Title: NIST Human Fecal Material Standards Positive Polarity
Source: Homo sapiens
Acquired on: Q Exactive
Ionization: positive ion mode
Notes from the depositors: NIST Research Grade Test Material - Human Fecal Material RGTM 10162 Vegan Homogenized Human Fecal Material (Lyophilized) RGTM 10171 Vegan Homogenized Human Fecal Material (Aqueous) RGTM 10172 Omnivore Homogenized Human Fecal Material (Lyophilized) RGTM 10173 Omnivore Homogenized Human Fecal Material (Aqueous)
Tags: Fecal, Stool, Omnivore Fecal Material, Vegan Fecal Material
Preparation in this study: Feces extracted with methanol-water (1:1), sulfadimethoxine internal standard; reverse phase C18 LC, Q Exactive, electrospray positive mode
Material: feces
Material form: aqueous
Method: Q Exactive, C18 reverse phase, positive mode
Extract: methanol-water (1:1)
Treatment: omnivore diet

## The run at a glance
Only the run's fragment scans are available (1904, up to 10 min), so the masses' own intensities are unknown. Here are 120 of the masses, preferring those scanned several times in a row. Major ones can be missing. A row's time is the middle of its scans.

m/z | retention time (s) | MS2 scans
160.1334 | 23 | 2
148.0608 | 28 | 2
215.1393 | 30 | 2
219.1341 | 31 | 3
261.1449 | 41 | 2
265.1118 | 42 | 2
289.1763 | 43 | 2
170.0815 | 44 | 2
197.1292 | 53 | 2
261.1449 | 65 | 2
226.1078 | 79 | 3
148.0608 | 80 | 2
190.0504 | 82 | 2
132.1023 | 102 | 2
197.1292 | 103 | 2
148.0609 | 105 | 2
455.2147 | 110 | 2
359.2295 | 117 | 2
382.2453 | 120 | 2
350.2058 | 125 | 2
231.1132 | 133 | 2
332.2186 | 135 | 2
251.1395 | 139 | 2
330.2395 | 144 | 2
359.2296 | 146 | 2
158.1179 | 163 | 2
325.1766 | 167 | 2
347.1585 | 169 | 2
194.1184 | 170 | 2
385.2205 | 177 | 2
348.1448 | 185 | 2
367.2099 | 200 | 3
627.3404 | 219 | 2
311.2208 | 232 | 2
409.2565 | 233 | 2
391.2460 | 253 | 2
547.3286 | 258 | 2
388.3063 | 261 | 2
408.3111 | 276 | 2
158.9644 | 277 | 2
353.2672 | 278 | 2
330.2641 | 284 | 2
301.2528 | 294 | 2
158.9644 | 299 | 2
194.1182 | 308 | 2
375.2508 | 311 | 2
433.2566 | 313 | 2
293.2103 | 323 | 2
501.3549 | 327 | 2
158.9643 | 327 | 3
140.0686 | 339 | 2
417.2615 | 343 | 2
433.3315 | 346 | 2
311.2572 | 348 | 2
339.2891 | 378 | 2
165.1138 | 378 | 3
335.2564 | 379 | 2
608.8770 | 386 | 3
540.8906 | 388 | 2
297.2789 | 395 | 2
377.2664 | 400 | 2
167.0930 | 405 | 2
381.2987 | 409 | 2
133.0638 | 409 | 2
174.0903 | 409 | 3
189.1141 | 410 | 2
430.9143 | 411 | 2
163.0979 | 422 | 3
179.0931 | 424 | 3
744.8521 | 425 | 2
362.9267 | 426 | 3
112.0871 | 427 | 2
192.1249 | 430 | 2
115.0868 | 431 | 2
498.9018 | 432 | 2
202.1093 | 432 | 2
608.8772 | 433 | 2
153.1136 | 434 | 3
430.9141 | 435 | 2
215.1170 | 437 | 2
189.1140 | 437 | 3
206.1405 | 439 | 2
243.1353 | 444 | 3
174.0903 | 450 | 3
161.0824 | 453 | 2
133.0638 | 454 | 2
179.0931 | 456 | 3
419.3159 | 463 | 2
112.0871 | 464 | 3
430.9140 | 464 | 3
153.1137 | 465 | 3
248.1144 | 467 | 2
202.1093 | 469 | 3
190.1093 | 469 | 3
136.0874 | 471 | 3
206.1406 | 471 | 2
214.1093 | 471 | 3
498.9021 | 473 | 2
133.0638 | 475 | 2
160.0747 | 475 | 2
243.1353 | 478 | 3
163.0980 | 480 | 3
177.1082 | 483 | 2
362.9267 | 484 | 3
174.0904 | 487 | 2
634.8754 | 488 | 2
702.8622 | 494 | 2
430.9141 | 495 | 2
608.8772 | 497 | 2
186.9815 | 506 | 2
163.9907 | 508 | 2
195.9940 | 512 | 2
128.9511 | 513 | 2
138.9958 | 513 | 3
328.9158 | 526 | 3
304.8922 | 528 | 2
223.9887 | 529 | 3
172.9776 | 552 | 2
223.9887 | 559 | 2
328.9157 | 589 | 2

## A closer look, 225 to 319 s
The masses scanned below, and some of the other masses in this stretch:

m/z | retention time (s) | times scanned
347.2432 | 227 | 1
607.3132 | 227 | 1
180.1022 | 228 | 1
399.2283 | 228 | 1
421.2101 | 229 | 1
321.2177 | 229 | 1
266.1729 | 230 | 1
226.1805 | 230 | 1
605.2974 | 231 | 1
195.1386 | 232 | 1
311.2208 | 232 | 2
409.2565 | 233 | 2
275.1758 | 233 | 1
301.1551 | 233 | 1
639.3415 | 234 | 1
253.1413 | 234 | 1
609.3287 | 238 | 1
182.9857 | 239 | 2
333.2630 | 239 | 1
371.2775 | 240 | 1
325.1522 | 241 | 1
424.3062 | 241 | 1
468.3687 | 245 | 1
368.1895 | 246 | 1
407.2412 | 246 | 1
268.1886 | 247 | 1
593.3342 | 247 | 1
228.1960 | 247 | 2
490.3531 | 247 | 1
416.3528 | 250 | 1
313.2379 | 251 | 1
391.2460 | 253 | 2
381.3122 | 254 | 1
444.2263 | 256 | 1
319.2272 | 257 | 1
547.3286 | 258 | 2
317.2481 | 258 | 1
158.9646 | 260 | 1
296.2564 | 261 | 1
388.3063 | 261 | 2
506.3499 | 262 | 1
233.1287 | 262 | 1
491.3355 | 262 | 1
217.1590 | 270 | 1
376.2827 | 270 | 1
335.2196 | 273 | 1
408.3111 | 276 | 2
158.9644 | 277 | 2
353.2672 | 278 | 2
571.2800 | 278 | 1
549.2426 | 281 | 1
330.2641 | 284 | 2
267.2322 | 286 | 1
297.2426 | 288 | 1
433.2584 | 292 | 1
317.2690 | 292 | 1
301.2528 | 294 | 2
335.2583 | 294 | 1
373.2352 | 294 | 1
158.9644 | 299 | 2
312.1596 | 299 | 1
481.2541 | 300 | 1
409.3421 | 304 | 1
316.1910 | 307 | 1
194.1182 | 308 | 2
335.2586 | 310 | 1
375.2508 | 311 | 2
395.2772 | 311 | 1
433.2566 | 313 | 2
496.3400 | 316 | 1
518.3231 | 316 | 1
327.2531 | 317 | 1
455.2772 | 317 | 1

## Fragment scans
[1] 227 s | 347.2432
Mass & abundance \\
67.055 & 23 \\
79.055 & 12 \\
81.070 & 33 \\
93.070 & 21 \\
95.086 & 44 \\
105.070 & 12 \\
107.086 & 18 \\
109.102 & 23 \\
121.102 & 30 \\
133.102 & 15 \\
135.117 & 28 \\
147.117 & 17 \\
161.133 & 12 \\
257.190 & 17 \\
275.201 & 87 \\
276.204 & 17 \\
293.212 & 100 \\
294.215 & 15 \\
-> C18H35O6+; most likely C18H34O6 as [M+H]+. No structure assigned. Estimated probability 0.99. Likely class: Fatty Acyls.
Fragment ions: 67.055 C5H7+; 79.055 C6H7+; 81.070 C6H9+; 93.070 C7H9+; 95.086 C7H11+; 105.070 C8H9+; 107.086 C8H11+; 109.102 C8H13+; 121.102 C9H13+; 133.102 C10H13+; 135.117 C10H15+; 147.117 C11H15+; 161.133 C12H17+; 257.190 C18H25O+; 275.201 C18H27O2+; 293.212 C18H29O3+ (loss of 3 H2O)

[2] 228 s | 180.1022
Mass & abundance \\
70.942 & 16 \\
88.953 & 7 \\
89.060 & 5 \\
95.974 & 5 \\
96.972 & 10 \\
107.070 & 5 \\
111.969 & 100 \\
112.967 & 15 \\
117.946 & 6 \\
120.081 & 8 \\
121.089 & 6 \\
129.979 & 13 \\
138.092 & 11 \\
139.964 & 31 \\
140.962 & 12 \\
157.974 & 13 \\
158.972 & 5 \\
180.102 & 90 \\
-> Tentative composition C10H14NO2+. Much of the strong signal is not assigned to this ion.

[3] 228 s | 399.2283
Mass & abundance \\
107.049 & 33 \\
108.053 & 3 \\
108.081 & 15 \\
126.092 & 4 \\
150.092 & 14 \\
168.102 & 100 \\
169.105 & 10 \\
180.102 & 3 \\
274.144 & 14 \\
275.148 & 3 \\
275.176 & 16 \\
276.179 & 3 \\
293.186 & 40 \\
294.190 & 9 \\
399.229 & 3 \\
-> C23H31N2O4+; most likely C23H30N2O4 as [M+H]+. No structure assigned. Estimated probability 0.85.
Fragment ions: 107.049 C7H7O+; 108.081 C7H10N+; 150.092 C9H12NO+; 168.102 C9H14NO2+; 274.144 C16H20NO3+; 275.176 C16H23N2O2+; 293.186 C16H25N2O3+; 399.229 C23H31N2O4+ (precursor)

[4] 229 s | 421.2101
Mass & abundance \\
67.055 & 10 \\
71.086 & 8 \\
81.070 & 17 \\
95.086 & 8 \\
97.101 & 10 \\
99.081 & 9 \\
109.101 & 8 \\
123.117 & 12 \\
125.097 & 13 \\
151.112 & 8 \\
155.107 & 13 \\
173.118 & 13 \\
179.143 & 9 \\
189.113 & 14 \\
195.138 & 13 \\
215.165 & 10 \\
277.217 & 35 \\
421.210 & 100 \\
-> Comes out with scan 3, and together they fit one molecule, C23H30N2O4, as [M+H]+ there and [M+Na]+ here. That would make the ion C23H30N2NaO4+.
Fragment ions: 67.055 C5H7+; 71.086 C5H11+; 81.070 C6H9+; 95.086 C7H11+; 97.101 C7H13+; 99.081 C6H11O+; 109.101 C8H13+; 123.117 C9H15+; 125.097 C8H13O+; 151.112 C10H15O+; 155.107 C9H15O2+; 173.118 C9H17O3+; 179.143 C12H19O+; 189.113 C9H17O4+; 195.138 C12H19O2+; 215.165 C12H23O3+; 421.210 C23H30N2NaO4+ (precursor)

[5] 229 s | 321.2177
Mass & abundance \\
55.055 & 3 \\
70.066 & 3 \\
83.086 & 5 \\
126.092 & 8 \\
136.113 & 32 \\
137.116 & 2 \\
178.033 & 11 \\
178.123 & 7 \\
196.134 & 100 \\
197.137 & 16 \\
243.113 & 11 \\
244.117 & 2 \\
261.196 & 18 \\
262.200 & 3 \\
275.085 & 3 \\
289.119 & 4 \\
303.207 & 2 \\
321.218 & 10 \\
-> Tentative composition C18H29N2O3+. A better scan would help confirm this. Estimated probability 0.79.
Fragment ions: 83.086 C6H11+; 126.092 C7H12NO+; 136.113 C9H14N+; 178.123 C11H16NO+; 196.134 C11H18NO2+; 261.196 C16H25N2O+ (loss of C2H4O2); 321.218 C18H29N2O3+ (precursor)

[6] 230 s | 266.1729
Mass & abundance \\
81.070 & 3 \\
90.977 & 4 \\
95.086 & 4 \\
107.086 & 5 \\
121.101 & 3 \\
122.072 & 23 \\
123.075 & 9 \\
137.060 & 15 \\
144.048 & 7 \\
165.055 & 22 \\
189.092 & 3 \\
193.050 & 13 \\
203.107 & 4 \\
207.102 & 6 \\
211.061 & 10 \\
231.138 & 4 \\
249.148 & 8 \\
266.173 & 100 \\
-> By mass alone: 95.086 C7H11+, 81.070 C6H9+.

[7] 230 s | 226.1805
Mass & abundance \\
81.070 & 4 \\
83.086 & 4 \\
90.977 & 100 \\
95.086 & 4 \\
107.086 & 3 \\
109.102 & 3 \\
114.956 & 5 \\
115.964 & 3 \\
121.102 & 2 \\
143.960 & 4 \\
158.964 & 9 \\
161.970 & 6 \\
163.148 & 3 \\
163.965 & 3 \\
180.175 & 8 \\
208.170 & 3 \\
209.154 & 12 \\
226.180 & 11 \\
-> Tentative composition C13H24NO2+. Much of the strong signal is not assigned to this ion.

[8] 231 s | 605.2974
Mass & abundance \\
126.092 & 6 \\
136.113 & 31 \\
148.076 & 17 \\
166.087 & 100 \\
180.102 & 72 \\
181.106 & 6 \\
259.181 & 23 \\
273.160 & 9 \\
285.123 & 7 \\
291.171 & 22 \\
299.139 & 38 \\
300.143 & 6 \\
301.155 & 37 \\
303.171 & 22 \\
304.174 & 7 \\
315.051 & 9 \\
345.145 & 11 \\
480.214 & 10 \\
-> C33H41N4O7+; most likely C33H40N4O7 as [M+H]+. No structure assigned. A better scan would help confirm this. Estimated probability 0.91.
Fragment ions: 126.092 C7H12NO+; 136.113 C9H14N+; 148.076 C9H10NO+; 166.087 C9H12NO2+; 180.102 C10H14NO2+; 259.181 C16H23N2O+; 273.160 C16H21N2O2+; 285.123 C16H17N2O3+; 291.171 C16H23N2O3+; 299.139 C17H19N2O3+; 301.155 C17H21N2O3+; 303.171 C17H23N2O3+; 345.145 C18H21N2O5+; 480.214 C26H30N3O6+

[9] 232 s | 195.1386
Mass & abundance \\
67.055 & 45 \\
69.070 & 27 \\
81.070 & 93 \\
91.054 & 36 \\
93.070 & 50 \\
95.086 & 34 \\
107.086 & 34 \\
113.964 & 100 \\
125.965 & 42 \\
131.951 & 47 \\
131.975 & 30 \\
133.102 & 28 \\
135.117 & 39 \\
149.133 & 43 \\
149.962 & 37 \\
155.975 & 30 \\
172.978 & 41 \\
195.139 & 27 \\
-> Composition C12H19O2+; not identified further. Estimated probability 1.00.
Fragment ions: 67.055 C5H7+; 69.070 C5H9+; 81.070 C6H9+; 91.054 C7H7+; 93.070 C7H9+; 95.086 C7H11+; 107.086 C8H11+ (loss of C4H8O2); 133.102 C10H13+ (loss of C2H6O2); 135.117 C10H15+ (loss of C2H4O2); 149.133 C11H17+ (loss of CH2O2); 195.139 C12H19O2+ (precursor)

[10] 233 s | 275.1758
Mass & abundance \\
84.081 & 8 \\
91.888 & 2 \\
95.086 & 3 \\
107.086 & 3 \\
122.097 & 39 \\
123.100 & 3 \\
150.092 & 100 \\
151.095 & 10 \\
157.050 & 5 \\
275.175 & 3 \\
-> Composition C16H23N2O2+; not identified further. A better scan would help confirm this. Estimated probability 0.92.
Fragment ions: 84.081 C5H10N+; 122.097 C8H12N+; 150.092 C9H12NO+; 275.175 C16H23N2O2+ (precursor)

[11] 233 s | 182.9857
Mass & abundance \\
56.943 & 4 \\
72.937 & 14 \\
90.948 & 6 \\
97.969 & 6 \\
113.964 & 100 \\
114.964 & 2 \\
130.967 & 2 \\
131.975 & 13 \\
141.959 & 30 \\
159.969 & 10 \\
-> Reads as inorganic or metal-containing ion. Estimated probability 0.80.

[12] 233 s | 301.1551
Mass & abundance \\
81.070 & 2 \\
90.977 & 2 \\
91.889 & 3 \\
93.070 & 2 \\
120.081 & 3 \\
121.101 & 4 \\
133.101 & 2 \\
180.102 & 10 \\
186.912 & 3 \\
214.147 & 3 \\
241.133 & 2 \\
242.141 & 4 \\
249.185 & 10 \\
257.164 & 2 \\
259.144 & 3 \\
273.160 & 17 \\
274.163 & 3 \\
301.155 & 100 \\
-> Tentative composition C17H21N2O3+. Possibly formed in the source. Estimated probability 0.54.
Fragment ions: 81.070 C6H9+; 93.070 C7H9+; 120.081 C8H10N+; 121.101 C9H13+; 133.101 C10H13+; 180.102 C10H14NO2+; 214.147 C14H18N2+•; 241.133 C15H17N2O+ (loss of C2H4O2); 242.141 C15H18N2O+•; 259.144 C15H19N2O2+ (loss of C2H2O); 273.160 C16H21N2O2+ (loss of CO); 301.155 C17H21N2O3+ (precursor)

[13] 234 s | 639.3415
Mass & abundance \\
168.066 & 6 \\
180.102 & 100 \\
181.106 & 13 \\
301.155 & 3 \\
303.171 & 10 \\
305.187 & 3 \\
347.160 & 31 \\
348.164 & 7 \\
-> C34H47N4O8+; most likely C34H46N4O8 as [M+H]+. No structure assigned. Estimated probability 0.76.
Fragment ions: 168.066 C8H10NO3+; 180.102 C10H14NO2+; 303.171 C17H23N2O3+; 347.160 C18H23N2O5+

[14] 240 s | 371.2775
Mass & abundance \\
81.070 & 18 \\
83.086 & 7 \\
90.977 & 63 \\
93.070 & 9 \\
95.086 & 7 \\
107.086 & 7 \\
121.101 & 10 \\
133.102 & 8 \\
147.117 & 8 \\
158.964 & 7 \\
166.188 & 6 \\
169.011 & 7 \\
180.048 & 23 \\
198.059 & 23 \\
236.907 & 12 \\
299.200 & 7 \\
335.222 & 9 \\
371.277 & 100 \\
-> By mass alone: 147.117 C11H15+, 133.102 C10H13+, 121.101 C9H13+, 107.086 C8H11+, 95.086 C7H11+, 93.070 C7H9+, 83.086 C6H11+, 81.070 C6H9+.

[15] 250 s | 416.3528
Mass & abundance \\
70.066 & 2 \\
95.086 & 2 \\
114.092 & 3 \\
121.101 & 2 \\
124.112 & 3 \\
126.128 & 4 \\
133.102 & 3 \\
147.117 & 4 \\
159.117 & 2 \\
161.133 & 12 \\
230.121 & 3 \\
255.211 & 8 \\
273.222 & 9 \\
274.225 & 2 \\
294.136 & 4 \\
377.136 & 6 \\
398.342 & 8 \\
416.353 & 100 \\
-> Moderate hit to Tomatidine, C1NC2(CCC1C)OC1CC3C4CCC5CC(O)CCC5(C)C4CCC3(C)C1C2C; C27H45NO2 as [M+H]+. The formula is firmer than the structure.
Fragment ions: 70.066 C4H8N+; 114.092 C6H12NO+; 124.112 C8H14N+; 126.128 C8H16N+; 147.117 C11H15+; 159.117 C12H15+; 161.133 C12H17+; 255.211 C19H27+; 273.222 C19H29O+; 398.342 C27H44NO+ (loss of H2O); 416.353 C27H46NO2+ (precursor)

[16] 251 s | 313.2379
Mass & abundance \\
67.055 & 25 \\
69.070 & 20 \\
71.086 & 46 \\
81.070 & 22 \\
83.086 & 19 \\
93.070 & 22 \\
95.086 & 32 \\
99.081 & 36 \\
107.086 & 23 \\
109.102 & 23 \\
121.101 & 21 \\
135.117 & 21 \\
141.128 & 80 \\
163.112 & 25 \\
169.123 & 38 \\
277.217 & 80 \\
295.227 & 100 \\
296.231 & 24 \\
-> Composition C18H33O4+; not identified further. Estimated probability 1.00.
Fragment ions: 67.055 C5H7+; 69.070 C5H9+; 71.086 C5H11+; 81.070 C6H9+; 83.086 C6H11+; 93.070 C7H9+; 95.086 C7H11+; 99.081 C6H11O+; 107.086 C8H11+; 109.102 C8H13+; 121.101 C9H13+; 135.117 C10H15+; 141.128 C9H17O+; 163.112 C11H15O+; 169.123 C10H17O2+; 277.217 C18H29O2+ (loss of 2 H2O); 295.227 C18H31O3+ (loss of H2O)

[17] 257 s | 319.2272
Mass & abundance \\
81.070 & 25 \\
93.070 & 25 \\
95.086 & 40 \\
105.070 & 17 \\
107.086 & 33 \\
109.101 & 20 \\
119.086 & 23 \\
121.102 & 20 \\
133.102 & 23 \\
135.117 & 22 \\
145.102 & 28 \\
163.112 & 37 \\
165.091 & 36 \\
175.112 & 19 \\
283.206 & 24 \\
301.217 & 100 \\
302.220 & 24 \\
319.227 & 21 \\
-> Level 3: related to the [M+H-H2O]+ ion of Androsterone, CC12CCC3C(CCC4CC(O)CCC43C)C1CCC2=O, with +CH2O2 (+46.0055 Da). 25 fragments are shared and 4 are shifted. That gives C20H31O3+. The formula is firmer than the structure.
Fragment ions: 81.070 C6H9+; 93.070 C7H9+; 95.086 C7H11+; 105.070 C8H9+; 107.086 C8H11+; 109.101 C8H13+; 119.086 C9H11+; 121.102 C9H13+; 133.102 C10H13+; 135.117 C10H15+; 145.102 C11H13+; 163.112 C11H15O+; 165.091 C10H13O2+; 301.217 C20H29O2+ (loss of H2O); 319.227 C20H31O3+ (precursor)

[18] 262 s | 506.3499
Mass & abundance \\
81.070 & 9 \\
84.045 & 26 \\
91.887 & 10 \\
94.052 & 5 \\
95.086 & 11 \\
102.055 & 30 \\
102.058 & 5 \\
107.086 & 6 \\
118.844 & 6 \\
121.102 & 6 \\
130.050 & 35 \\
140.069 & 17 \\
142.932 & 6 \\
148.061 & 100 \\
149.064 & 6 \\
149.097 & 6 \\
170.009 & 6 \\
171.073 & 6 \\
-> Composition C29H48NO6+; not identified further. Estimated probability 0.95. Likely class: Steroids and steroid derivatives.
Fragment ions: 81.070 C6H9+; 84.045 C4H6NO+; 95.086 C7H11+; 102.055 C4H8NO2+; 107.086 C8H11+; 121.102 C9H13+; 130.050 C5H8NO3+; 148.061 C5H10NO4+; 149.097 C10H13O+; 170.009 C6H4NO5+

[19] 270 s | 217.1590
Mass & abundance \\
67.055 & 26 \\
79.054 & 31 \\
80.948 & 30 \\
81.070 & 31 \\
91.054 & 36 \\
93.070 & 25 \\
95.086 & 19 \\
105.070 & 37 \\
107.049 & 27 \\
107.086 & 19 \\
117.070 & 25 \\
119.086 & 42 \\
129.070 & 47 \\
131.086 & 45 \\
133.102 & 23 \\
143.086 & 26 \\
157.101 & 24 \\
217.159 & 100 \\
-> Composition C15H21O+; not identified further. Estimated probability 1.00.
Fragment ions: 67.055 C5H7+; 79.054 C6H7+; 81.070 C6H9+; 91.054 C7H7+; 93.070 C7H9+; 95.086 C7H11+; 105.070 C8H9+; 107.049 C7H7O+; 107.086 C8H11+; 117.070 C9H9+; 119.086 C9H11+ (loss of C6H10O); 129.070 C10H9+ (loss of C5H12O); 131.086 C10H11+ (loss of C5H10O); 133.102 C10H13+ (loss of C5H8O); 143.086 C11H11+ (loss of C4H10O); 157.101 C12H13+ (loss of C3H8O); 217.159 C15H21O+ (precursor)

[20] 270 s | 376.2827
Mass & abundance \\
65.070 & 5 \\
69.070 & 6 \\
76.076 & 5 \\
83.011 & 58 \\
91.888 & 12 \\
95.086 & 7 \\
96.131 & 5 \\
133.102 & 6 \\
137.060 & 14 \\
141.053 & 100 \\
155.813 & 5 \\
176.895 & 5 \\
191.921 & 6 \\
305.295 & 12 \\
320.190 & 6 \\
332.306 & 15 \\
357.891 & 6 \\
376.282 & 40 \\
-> C21H39NNaO3+; most likely C21H39NO3 as [M+Na]+. No structure assigned. Another ion of the same compound would help confirm this. Estimated probability 0.84.
Fragment ions: 69.070 C5H9+; 76.076 C3H10NO+; 83.011 C2H4NaO2+; 95.086 C7H11+; 133.102 C10H13+; 137.060 C8H9O2+; 141.053 C5H10NaO3+; 376.282 C21H39NNaO3+ (precursor)

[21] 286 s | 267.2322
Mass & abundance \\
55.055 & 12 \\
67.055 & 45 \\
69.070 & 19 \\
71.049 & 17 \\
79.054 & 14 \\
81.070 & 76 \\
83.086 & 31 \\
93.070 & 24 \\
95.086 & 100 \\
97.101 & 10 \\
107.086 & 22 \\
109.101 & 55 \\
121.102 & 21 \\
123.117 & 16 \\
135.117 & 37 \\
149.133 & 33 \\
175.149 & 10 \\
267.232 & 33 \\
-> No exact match. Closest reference: FA 17:2;O ([M+H-H2O]+ 265.2162), shifted by +2.0157 (+H2). (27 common, 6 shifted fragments) Ion formula C17H31O2+. Probably two more hydrogens (a reduced form); the site is not known. Treat the relationship as a lead only.
Fragment ions: 55.055 C4H7+; 67.055 C5H7+; 69.070 C5H9+; 71.049 C4H7O+; 79.054 C6H7+; 81.070 C6H9+; 83.086 C6H11+; 93.070 C7H9+; 95.086 C7H11+; 97.101 C7H13+; 107.086 C8H11+; 109.101 C8H13+; 121.102 C9H13+; 123.117 C9H15+; 135.117 C10H15+; 149.133 C11H17+; 267.232 C17H31O2+ (precursor)

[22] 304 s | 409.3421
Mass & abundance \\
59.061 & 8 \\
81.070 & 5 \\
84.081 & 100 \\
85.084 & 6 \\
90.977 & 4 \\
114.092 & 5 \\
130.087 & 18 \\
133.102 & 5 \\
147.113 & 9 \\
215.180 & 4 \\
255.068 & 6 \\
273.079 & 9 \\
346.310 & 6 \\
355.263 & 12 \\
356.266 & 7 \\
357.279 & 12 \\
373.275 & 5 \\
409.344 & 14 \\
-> C24H45N2O3+; most likely C24H44N2O3 as [M+H]+. No structure assigned. Estimated probability 0.90. Likely class: Carboxylic acids and derivatives.
Fragment ions: 59.061 C2H7N2+; 81.070 C6H9+; 84.081 C5H10N+; 114.092 C6H12NO+; 130.087 C6H12NO2+; 133.102 C10H13+; 147.113 C6H15N2O2+; 346.310 C23H40NO+ (loss of CH5NO2); 409.344 C24H45N2O3+ (precursor)

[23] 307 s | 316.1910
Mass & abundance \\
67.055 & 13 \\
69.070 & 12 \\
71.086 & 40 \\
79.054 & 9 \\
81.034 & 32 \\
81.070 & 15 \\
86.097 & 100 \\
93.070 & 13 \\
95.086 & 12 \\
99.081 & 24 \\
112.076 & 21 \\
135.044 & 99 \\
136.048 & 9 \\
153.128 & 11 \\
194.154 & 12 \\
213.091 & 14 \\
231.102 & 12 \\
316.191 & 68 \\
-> Composition C19H26NO3+; not identified further. Estimated probability 1.00.
Fragment ions: 67.055 C5H7+; 69.070 C5H9+; 71.086 C5H11+; 79.054 C6H7+; 81.034 C5H5O+; 81.070 C6H9+; 86.097 C5H12N+; 93.070 C7H9+; 95.086 C7H11+; 99.081 C6H11O+; 112.076 C6H10NO+; 135.044 C8H7O2+; 153.128 C10H17O+; 194.154 C12H20NO+; 213.091 C14H13O2+; 231.102 C14H15O3+ (loss of C5H11N); 316.191 C19H26NO3+ (precursor)

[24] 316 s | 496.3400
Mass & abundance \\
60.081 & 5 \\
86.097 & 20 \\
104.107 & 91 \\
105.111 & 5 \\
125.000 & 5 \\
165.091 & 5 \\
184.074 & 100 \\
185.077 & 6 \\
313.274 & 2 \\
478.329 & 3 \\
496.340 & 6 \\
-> Fragments are those of a lysophosphatidylcholine. Mass fits LPC 16:0, C24H50NO7P, as [M+H]+. The spectrum gives chain length, not branching or attachment site.
Fragment ions: 60.081 C3H10N+; 86.097 C5H12N+; 104.107 C5H14NO+; 125.000 C2H6O4P+; 165.091 C10H13O2+; 184.074 C5H15NO4P+; 496.340 C24H51NO7P+ (precursor)

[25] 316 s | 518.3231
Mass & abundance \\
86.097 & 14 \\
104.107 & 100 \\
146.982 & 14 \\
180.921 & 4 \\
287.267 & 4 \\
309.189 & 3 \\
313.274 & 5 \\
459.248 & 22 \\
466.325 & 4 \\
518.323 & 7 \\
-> Comes out with scan 24, and together they fit one molecule, C24H50NO7P, as [M+H]+ there and [M+Na]+ here. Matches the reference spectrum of LPC 16:0: C24H50NO7P, ion [M+Na]+.
Fragment ions: 86.097 C5H12N+; 104.107 C5H14NO+; 146.982 C2H5NaO4P+; 313.274 C19H37O3+; 459.248 C21H41NaO7P+ (loss of C3H9N); 518.323 C24H50NNaO7P+ (precursor)

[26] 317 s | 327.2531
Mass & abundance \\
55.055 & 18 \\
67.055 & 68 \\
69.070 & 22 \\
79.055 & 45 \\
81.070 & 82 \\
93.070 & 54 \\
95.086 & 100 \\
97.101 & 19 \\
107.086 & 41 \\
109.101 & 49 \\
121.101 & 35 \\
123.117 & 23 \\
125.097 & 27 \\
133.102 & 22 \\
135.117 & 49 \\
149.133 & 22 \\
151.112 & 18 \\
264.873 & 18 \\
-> C19H35O4+; most likely C19H34O4 as [M+H]+. No structure assigned. Estimated probability 0.79.
Fragment ions: 55.055 C4H7+; 67.055 C5H7+; 69.070 C5H9+; 79.055 C6H7+; 81.070 C6H9+; 93.070 C7H9+; 95.086 C7H11+; 97.101 C7H13+; 107.086 C8H11+; 109.101 C8H13+; 121.101 C9H13+; 123.117 C9H15+; 125.097 C8H13O+; 133.102 C10H13+; 135.117 C10H15+; 149.133 C11H17+; 151.112 C10H15O+

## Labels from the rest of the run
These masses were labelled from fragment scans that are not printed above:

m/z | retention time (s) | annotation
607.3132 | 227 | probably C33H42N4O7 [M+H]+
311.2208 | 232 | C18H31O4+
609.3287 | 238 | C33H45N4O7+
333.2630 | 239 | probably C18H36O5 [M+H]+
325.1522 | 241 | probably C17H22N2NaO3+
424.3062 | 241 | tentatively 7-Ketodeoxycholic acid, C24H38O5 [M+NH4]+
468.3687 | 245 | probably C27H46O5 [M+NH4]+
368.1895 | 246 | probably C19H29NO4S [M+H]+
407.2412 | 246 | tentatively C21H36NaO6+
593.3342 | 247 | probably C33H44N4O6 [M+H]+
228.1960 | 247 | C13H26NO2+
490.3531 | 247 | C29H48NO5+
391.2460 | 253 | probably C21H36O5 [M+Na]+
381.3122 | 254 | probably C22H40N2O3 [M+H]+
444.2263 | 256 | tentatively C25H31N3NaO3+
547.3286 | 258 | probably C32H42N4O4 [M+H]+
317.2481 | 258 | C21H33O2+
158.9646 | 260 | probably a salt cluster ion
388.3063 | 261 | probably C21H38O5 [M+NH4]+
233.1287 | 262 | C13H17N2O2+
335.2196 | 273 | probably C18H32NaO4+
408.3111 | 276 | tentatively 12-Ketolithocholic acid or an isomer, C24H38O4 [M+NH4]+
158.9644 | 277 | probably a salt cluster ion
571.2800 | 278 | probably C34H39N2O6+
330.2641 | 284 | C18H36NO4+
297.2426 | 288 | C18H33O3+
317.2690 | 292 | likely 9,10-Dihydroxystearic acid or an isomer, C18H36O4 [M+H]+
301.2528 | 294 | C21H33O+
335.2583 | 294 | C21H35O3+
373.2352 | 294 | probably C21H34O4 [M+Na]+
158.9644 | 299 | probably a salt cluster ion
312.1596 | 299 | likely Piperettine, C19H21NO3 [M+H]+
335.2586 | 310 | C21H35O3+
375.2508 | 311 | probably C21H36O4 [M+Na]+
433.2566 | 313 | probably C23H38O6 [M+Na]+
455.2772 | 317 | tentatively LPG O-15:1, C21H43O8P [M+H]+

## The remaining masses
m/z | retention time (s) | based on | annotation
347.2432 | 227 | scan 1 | probably C18H34O6 [M+H]+
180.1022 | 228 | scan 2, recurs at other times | tentatively C10H14NO2+ (the spectrum may be mixed) (perhaps background, or a peak's tail)
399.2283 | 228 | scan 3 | probably C23H30N2O4 [M+H]+
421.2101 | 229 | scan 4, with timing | probably [M+Na]+ of the molecule that gives 399.2283 (C23H30N2O4)
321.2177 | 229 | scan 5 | tentatively C18H29N2O3+
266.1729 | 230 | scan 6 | not assigned
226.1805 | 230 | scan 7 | tentatively C13H24NO2+ (the spectrum may be mixed)
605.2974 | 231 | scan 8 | probably C33H40N4O7 [M+H]+
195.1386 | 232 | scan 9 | C12H19O2+
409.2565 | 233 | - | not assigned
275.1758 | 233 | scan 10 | probably C16H23N2O2+
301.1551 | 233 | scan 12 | tentatively C17H21N2O3+
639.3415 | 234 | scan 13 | probably C34H46N4O8 [M+H]+
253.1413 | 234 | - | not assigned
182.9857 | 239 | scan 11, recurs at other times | probably an inorganic or metal-containing ion (perhaps background, or a peak's tail)
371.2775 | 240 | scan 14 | not assigned
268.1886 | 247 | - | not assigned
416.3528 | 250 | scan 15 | tentatively Tomatidine or an isomer, C27H45NO2 [M+H]+
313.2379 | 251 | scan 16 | C18H33O4+
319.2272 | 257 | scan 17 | C20H31O3+
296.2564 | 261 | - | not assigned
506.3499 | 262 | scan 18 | C29H48NO6+
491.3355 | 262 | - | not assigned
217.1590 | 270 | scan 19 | C15H21O+
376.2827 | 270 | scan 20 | probably C21H39NO3 [M+Na]+
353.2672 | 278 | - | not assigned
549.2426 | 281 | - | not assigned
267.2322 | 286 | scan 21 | C17H31O2+
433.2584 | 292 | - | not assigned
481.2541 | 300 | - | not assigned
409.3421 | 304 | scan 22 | probably C24H44N2O3 [M+H]+
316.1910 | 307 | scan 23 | C19H26NO3+
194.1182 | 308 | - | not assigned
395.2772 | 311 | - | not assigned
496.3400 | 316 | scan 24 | LPC 16:0, C24H50NO7P [M+H]+
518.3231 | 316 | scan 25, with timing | probably [M+Na]+ of the molecule that gives 496.3400 (LPC 16:0)
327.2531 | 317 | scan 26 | probably C19H34O4 [M+H]+

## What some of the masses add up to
- At 228 s, 2 masses probably come from one molecule, C23H30N2O4: 399.2283 [M+H]+ and 421.2101 [M+Na]+.
- At 316 s, 2 masses probably come from one molecule, LPC 16:0 (C24H50NO7P): 496.3400 [M+H]+ and 518.3231 [M+Na]+.